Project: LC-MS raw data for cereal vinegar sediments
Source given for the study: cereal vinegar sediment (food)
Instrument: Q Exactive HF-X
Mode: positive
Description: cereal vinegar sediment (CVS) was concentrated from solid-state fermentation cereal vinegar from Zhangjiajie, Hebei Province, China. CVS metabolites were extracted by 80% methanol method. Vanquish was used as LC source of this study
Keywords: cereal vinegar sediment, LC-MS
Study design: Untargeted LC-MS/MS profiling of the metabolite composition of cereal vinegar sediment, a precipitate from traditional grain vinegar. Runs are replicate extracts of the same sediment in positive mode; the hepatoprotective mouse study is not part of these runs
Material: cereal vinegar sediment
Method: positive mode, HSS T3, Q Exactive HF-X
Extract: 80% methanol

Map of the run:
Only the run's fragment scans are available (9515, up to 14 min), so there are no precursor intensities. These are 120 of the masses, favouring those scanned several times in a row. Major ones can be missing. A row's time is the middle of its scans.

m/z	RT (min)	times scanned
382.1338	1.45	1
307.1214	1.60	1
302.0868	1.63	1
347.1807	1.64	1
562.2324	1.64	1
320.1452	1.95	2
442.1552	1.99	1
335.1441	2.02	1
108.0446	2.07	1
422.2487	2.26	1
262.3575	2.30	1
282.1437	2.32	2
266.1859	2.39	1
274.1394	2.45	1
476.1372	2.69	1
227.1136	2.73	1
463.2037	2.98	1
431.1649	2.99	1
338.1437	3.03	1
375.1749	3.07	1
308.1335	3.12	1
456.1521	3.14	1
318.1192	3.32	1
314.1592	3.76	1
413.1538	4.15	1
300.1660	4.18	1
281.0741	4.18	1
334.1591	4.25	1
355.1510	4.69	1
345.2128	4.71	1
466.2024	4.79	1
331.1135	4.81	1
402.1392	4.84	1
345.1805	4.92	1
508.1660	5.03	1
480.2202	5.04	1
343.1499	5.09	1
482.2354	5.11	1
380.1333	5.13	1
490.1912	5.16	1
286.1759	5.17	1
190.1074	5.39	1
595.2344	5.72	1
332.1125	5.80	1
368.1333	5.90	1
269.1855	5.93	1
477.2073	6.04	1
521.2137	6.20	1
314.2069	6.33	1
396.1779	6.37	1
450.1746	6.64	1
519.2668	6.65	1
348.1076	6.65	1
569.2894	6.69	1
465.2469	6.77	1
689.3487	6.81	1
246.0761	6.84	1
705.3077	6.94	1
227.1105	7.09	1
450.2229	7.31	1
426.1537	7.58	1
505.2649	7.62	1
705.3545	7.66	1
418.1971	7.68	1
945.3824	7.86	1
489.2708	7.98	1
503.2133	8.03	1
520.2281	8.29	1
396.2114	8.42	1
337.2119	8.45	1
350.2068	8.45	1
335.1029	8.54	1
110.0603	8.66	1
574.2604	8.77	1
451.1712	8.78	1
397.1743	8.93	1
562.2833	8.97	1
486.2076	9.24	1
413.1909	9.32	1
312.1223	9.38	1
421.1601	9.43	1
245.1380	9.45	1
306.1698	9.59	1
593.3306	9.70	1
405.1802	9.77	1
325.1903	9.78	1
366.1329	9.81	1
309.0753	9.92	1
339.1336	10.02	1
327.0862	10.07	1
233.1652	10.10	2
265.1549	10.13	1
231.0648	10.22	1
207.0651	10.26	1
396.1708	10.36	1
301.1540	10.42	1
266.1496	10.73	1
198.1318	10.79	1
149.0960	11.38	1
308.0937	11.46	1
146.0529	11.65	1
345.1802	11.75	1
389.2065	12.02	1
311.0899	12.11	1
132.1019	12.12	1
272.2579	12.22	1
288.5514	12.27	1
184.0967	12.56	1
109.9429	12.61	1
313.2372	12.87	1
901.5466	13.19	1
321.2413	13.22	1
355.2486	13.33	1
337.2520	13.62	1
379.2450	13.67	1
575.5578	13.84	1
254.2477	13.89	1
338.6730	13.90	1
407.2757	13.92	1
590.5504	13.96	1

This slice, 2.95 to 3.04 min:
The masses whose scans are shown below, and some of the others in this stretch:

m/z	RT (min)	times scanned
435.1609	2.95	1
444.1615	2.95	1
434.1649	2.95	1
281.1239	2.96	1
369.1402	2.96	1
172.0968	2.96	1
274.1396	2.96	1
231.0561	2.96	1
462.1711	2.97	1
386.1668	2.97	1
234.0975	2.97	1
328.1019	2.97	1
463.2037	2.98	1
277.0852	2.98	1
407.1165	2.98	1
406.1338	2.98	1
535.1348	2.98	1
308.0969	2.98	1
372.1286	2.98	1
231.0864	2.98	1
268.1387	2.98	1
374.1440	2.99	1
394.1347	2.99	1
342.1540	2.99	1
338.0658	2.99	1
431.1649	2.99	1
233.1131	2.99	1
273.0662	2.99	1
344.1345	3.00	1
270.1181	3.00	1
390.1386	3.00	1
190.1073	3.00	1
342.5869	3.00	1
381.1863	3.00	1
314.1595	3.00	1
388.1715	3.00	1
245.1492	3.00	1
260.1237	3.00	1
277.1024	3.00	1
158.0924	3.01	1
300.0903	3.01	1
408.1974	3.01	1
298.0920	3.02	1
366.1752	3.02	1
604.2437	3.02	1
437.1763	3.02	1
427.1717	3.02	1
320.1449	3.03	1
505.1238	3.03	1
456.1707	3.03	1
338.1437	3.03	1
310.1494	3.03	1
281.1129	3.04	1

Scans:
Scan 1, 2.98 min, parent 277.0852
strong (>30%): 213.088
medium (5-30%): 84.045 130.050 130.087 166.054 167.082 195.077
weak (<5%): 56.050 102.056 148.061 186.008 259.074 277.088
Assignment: Ion formula C10H17N2O5S+; adduct and structure open. Estimated probability 1.00.
Annotated peaks:
- 56.050 C3H6N+
- 84.045 C4H6NO+
- 102.056 C4H8NO2+
- 130.050 C5H8NO3+
- 130.087 C6H12NO2+
- 166.054 C5H12NO3S+
- 167.082 C8H11N2O2+
- 195.077 C9H11N2O3+
- 213.088 C9H13N2O4+ (CH4OS lost)
- 277.088 C10H17N2O5S+ (precursor)

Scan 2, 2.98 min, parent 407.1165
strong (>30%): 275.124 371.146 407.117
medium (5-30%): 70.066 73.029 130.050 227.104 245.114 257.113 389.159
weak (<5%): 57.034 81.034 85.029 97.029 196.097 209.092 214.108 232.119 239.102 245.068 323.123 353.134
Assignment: Fragments with one fitting formula: 130.050 C5H8NO3+, 85.029 C4H5O2+, 81.034 C5H5O+, 73.029 C3H5O2+, 70.066 C4H8N+.

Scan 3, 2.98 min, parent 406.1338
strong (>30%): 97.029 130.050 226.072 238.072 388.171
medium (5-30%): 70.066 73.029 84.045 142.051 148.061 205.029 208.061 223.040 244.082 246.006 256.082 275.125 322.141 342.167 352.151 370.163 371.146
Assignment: Ion formula C16H24NO11+; adduct and structure open. Estimated probability 0.95.
Annotated peaks:
- 70.066 C4H8N+
- 73.029 C3H5O2+
- 84.045 C4H6NO+
- 97.029 C5H5O2+
- 130.050 C5H8NO3+
- 142.051 C6H8NO3+
- 148.061 C5H10NO4+
- 208.061 C10H10NO4+
- 226.072 C10H12NO5+
- 238.072 C11H12NO5+
- 244.082 C10H14NO6+
- 256.082 C11H14NO6+

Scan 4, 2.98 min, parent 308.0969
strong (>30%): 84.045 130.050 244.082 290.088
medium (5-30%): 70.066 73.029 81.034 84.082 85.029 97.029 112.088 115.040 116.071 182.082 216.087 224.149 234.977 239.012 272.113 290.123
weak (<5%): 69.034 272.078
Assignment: Best ion formula, uncertain: C11H18NO9+. Estimated probability 0.83. Class: Carboxylic acids and derivatives.
Annotated peaks:
- 69.034 C4H5O+
- 70.066 C4H8N+
- 73.029 C3H5O2+
- 81.034 C5H5O+
- 84.045 C4H6NO+
- 84.082 C5H10N+
- 85.029 C4H5O2+
- 97.029 C5H5O2+
- 115.040 C5H7O3+
- 116.071 C5H10NO2+
- 130.050 C5H8NO3+
- 182.082 C9H12NO3+
- 216.087 C9H14NO5+ (C2H4O4 lost)
- 244.082 C10H14NO6+ (CH2O2 + H2O lost)
- 272.078 C11H14NO7+ (2 H2O lost)
- 290.088 C11H16NO8+ (H2O lost)

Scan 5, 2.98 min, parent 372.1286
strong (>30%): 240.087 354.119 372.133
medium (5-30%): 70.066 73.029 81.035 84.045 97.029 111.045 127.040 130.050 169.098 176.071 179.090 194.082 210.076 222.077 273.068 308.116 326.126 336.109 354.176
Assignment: Ion formula C16H22NO9+; adduct and structure open. Estimated probability 1.00.
Annotated peaks:
- 70.066 C4H8N+
- 73.029 C3H5O2+
- 81.035 C5H5O+
- 84.045 C4H6NO+
- 97.029 C5H5O2+
- 111.045 C6H7O2+
- 127.040 C6H7O3+
- 130.050 C5H8NO3+
- 176.071 C10H10NO2+
- 194.082 C10H12NO3+
- 210.076 C10H12NO4+
- 222.077 C11H12NO4+
- 240.087 C11H14NO5+
- 336.109 C16H18NO7+ (2 H2O lost)
- 354.119 C16H20NO8+ (H2O lost)
- 372.133 C16H22NO9+ (precursor)

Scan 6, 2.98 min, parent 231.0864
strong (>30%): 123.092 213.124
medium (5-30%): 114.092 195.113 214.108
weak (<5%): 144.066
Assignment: Fragments with one fitting formula: 123.092 C7H11N2+.

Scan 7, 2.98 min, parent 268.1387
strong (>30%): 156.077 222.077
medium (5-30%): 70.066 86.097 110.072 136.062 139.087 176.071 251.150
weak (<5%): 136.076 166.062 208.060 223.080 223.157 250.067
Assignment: Best ion formula, uncertain: C10H22NO7+. This ion alone may not settle the call.

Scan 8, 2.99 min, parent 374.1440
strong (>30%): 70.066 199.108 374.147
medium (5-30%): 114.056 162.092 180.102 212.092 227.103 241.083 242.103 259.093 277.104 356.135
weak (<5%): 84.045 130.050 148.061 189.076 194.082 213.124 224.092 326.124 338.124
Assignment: Losses from the precursor: H2O to 356.135, C5H8O4 to 242.103. Fragments with one fitting formula: 114.056 C5H8NO2+, 70.066 C4H8N+. Often a marker: 70.066 (proline immonium); isomers are possible.

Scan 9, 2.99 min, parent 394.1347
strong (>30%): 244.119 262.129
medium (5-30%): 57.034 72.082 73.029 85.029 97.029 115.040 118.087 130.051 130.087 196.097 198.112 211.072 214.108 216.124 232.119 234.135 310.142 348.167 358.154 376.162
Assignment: Tentative formulas, best first: C15H24NO11+, score 0.71. Under C15H24NO11+: assigned product ions: 262.129 C11H20NO6+, 244.119 C11H18NO5+, 234.135 C10H20NO5+, 232.119 C10H18NO5+, 216.124 C10H18NO4+, 214.108 C10H16NO4+, 198.112 C10H16NO3+, 196.097 C10H14NO3+, 115.040 C5H7O3+, 97.029 C5H5O2+, 85.029 C4H5O2+, 73.029 C3H5O2+, 57.034 C3H5O+.

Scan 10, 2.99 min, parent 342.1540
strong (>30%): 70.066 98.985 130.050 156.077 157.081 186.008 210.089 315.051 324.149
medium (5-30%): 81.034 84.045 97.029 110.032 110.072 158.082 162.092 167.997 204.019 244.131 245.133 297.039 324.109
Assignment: Best ion formula, uncertain: C16H24NO7+.

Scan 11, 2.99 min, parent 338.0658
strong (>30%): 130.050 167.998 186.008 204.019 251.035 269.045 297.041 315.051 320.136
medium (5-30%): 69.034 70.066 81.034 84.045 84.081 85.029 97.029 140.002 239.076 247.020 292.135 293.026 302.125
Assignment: Fragments with one fitting formula: 130.050 C5H8NO3+, 97.029 C5H5O2+, 85.029 C4H5O2+, 84.081 C5H10N+, 84.045 C4H6NO+, 81.034 C5H5O+, 70.066 C4H8N+, 69.034 C4H5O+. Often a marker: 84.045 (glutamate or glutamine fragment), 70.066 (proline immonium); isomers are possible.

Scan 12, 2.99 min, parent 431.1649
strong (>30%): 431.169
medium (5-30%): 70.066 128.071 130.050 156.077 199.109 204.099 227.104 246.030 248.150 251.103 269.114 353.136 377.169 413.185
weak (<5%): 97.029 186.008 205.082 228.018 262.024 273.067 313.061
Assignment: Losses from the precursor: C6H10O5 to 269.114, C6H12O6 to 251.103. Fragments with one fitting formula: 156.077 C6H10N3O2+, 130.050 C5H8NO3+, 128.071 C6H10NO2+, 97.029 C5H5O2+, 70.066 C4H8N+. Often a marker: 70.066 (proline immonium); isomers are possible.

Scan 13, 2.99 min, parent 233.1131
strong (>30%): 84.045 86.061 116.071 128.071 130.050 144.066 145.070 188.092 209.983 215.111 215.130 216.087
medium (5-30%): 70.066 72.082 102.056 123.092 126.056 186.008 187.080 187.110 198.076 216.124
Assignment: Losses from the precursor: NH3 to 216.087, H2O + NH3 to 198.076, CH3NO to 188.092, CH2O2 to 187.110. Fragments with one fitting formula: 144.066 C6H10NO3+, 130.050 C5H8NO3+, 128.071 C6H10NO2+, 126.056 C6H8NO2+, 123.092 C7H11N2+, 116.071 C5H10NO2+, 102.056 C4H8NO2+, 86.061 C4H8NO+, 84.045 C4H6NO+, 72.082 C4H10N+, 70.066 C4H8N+. Often a marker: 84.045 (glutamate or glutamine fragment), 70.066 (proline immonium); isomers are possible.

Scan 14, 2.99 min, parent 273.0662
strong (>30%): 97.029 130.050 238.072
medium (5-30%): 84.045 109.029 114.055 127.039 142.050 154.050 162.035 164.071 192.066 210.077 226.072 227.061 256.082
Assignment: Fragments with one fitting formula: 142.050 C6H8NO3+, 130.050 C5H8NO3+, 114.055 C5H8NO2+, 97.029 C5H5O2+, 84.045 C4H6NO+.

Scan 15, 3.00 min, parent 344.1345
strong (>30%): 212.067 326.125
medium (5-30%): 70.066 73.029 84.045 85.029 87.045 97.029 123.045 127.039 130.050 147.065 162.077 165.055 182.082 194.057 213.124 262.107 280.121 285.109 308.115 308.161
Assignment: Losses from the precursor: H2O to 326.125, 2 H2O to 308.115, CH2O2 + H2O to 280.121, C6H10O5 to 182.082. Fragments with one fitting formula: 130.050 C5H8NO3+, 127.039 C6H7O3+, 123.045 C7H7O2+, 97.029 C5H5O2+, 87.045 C4H7O2+, 85.029 C4H5O2+, 84.045 C4H6NO+, 73.029 C3H5O2+.

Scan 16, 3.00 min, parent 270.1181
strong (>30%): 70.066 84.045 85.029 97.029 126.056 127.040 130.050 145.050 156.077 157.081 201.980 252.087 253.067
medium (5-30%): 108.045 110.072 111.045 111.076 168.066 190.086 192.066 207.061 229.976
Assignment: Best ion formula, uncertain: C9H20NO8+. Estimated probability 0.53.
Annotated peaks:
- 70.066 C4H8N+
- 84.045 C4H6NO+
- 85.029 C4H5O2+
- 97.029 C5H5O2+
- 108.045 C6H6NO+
- 111.045 C6H7O2+
- 126.056 C6H8NO2+
- 127.040 C6H7O3+
- 130.050 C5H8NO3+
- 145.050 C6H9O4+
- 168.066 C8H10NO3+

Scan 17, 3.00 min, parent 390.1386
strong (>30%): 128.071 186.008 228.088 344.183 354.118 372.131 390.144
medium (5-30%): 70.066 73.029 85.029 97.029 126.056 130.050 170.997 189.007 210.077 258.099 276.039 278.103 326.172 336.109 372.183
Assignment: Losses from the precursor: H2O to 372.131, 3 H2O to 336.109, C6H10O5 to 228.088, C6H12O6 to 210.077. Fragments with one fitting formula: 130.050 C5H8NO3+, 128.071 C6H10NO2+, 126.056 C6H8NO2+, 97.029 C5H5O2+, 85.029 C4H5O2+, 73.029 C3H5O2+, 70.066 C4H8N+. Often a marker: 70.066 (proline immonium); isomers are possible.

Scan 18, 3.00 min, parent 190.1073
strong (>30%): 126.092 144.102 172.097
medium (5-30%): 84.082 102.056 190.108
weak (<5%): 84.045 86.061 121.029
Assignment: Ion formula C8H16NO4+; adduct and structure open. Estimated probability 1.00. Class: Carboxylic acids and derivatives.
Annotated peaks:
- 84.082 C5H10N+
- 102.056 C4H8NO2+ (C4H8O2 lost)
- 126.092 C7H12NO+ (CH2O2 + H2O lost)
- 144.102 C7H14NO2+ (CH2O2 lost)
- 172.097 C8H14NO3+ (H2O lost)
- 190.108 C8H16NO4+ (precursor)

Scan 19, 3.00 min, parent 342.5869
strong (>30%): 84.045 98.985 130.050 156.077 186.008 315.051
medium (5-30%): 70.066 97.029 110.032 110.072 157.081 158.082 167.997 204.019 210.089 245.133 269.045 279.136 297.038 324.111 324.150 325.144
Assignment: Fragments with one fitting formula: 130.050 C5H8NO3+, 110.072 C5H8N3+, 97.029 C5H5O2+, 84.045 C4H6NO+, 70.066 C4H8N+. Often a marker: 84.045 (glutamate or glutamine fragment), 70.066 (proline immonium); isomers are possible.

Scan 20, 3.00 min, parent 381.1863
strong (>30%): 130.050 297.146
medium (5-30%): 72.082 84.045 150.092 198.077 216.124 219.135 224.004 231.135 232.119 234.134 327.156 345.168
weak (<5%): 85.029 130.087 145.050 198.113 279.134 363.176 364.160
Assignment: C15H29N2O9+; most likely C15H28N2O9 as [M+H]+. No structure assigned. Estimated probability 0.98.
Annotated peaks:
- 72.082 C4H10N+
- 84.045 C4H6NO+
- 85.029 C4H5O2+
- 130.050 C5H8NO3+
- 150.092 C9H12NO+
- 198.077 C9H12NO4+
- 216.124 C10H18NO4+
- 219.135 C9H19N2O4+
- 224.004 C5H6NO9+
- 231.135 C10H19N2O4+
- 232.119 C10H18NO5+
- 234.134 C10H20NO5+
- 279.134 C14H19N2O4+
- 297.146 C14H21N2O5+
- 327.156 C15H23N2O6+ (3 H2O lost)
- 345.168 C15H25N2O7+ (2 H2O lost)

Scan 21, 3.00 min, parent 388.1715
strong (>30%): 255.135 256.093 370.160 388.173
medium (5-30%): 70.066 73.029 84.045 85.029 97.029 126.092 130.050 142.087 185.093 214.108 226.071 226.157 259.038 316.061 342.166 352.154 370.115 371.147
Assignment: Best ion formula, uncertain: C16H26N3O8+. This ion alone may not settle the call. Estimated probability 0.89.
Annotated peaks:
- 70.066 C4H8N+
- 73.029 C3H5O2+
- 84.045 C4H6NO+
- 85.029 C4H5O2+
- 97.029 C5H5O2+
- 126.092 C7H12NO+
- 130.050 C5H8NO3+
- 142.087 C7H12NO2+
- 185.093 C8H13N2O3+
- 214.108 C10H16NO4+
- 226.071 C10H12NO5+
- 226.157 C11H20N3O2+
- 255.135 C12H19N2O4+
- 256.093 C10H14N3O5+
- 342.166 C15H24N3O6+ (CH2O2 lost)
- 371.147 C16H23N2O8+ (NH3 lost)
- 388.173 C16H26N3O8+ (precursor)

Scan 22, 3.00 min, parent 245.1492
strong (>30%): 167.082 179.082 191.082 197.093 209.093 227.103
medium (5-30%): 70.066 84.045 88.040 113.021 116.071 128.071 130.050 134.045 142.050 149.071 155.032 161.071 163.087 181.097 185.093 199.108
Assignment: C11H21N2O4+; most likely C11H20N2O4 as [M+H]+. No structure assigned. Estimated probability 0.84.
Annotated peaks:
- 70.066 C4H8N+
- 84.045 C4H6NO+
- 88.040 C3H6NO2+
- 116.071 C5H10NO2+
- 128.071 C6H10NO2+
- 130.050 C5H8NO3+
- 134.045 C4H8NO4+
- 142.050 C6H8NO3+
- 149.071 C8H9N2O+
- 161.071 C9H9N2O+
- 163.087 C9H11N2O+
- 167.082 C8H11N2O2+
- 179.082 C9H11N2O2+
- 181.097 C9H13N2O2+
- 185.093 C8H13N2O3+ (C3H8O lost)
- 197.093 C9H13N2O3+
- 199.108 C9H15N2O3+ (C2H6O lost)

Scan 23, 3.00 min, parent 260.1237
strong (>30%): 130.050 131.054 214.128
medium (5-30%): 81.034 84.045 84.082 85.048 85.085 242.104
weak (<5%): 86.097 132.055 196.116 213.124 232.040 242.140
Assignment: Fragments with one fitting formula: 130.050 C5H8NO3+, 84.082 C5H10N+, 84.045 C4H6NO+, 81.034 C5H5O+. Often a marker: 84.082 (lysine or pipecolate immonium), 84.045 (glutamate or glutamine fragment); isomers are possible.

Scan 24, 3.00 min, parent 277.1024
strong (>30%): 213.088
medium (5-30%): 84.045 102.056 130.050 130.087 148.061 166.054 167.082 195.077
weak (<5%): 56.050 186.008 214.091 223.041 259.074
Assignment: [M+H]+ of C10H16N2O7; a weak lead is .gamma.-Glutamyl-L-glutamic Acid, NC(CCC(=O)NC(CCC(=O)O)C(=O)O)C(=O)O or something close to it. Estimated probability 0.55.
Annotated peaks:
- 84.045 C4H6NO+
- 102.056 C4H8NO2+
- 130.050 C5H8NO3+
- 130.087 C6H12NO2+
- 148.061 C5H10NO4+
- 167.082 C8H11N2O2+
- 195.077 C9H11N2O3+
- 213.088 C9H13N2O4+ (CH2O2 + H2O lost)

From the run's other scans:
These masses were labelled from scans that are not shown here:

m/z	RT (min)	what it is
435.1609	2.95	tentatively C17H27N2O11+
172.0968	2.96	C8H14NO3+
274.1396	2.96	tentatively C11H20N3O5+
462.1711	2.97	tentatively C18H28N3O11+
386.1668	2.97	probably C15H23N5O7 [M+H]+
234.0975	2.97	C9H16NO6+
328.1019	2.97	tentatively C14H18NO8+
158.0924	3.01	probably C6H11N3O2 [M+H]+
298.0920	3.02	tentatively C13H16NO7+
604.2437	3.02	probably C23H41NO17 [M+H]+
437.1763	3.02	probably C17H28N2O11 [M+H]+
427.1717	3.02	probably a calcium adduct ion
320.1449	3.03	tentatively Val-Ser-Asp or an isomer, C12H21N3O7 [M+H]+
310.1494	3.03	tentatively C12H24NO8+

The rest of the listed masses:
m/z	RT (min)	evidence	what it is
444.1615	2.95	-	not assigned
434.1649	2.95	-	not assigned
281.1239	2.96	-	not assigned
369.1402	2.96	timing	probably [M+H-NH3]+ of the molecule that gives 386.1668 (C15H23N5O7)
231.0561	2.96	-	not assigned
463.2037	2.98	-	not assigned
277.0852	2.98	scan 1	C10H17N2O5S+
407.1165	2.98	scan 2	not assigned
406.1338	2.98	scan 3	C16H24NO11+
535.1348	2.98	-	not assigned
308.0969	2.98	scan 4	tentatively C11H18NO9+
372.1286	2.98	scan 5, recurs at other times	C16H22NO9+ (perhaps background, or a peak's tail)
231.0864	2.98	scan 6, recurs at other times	not assigned (perhaps background, or a peak's tail)
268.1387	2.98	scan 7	tentatively C10H22NO7+
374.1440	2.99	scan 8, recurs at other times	not assigned (perhaps background, or a peak's tail)
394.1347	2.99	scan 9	not assigned
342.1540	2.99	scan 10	tentatively C16H24NO7+
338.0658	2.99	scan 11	not assigned
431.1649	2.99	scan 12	not assigned
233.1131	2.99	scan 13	not assigned
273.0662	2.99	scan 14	not assigned
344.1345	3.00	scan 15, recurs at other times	not assigned (perhaps background, or a peak's tail)
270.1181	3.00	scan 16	tentatively C9H20NO8+
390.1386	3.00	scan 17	not assigned
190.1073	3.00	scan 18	C8H16NO4+
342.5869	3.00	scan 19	not assigned
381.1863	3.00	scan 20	probably C15H28N2O9 [M+H]+
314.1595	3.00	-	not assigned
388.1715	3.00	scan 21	tentatively C16H26N3O8+
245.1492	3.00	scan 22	probably C11H20N2O4 [M+H]+
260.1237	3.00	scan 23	not assigned
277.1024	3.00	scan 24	tentatively .gamma.-Glutamyl-L-glutamic Acid or an isomer, C10H16N2O7 [M+H]+
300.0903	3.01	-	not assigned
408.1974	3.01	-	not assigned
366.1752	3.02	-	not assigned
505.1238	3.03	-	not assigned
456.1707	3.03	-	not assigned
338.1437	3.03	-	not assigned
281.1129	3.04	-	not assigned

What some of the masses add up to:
- At 2.97 min, 2 masses probably come from one molecule, C15H23N5O7: 386.1668 [M+H]+ and 369.1402 [M+H-NH3]+.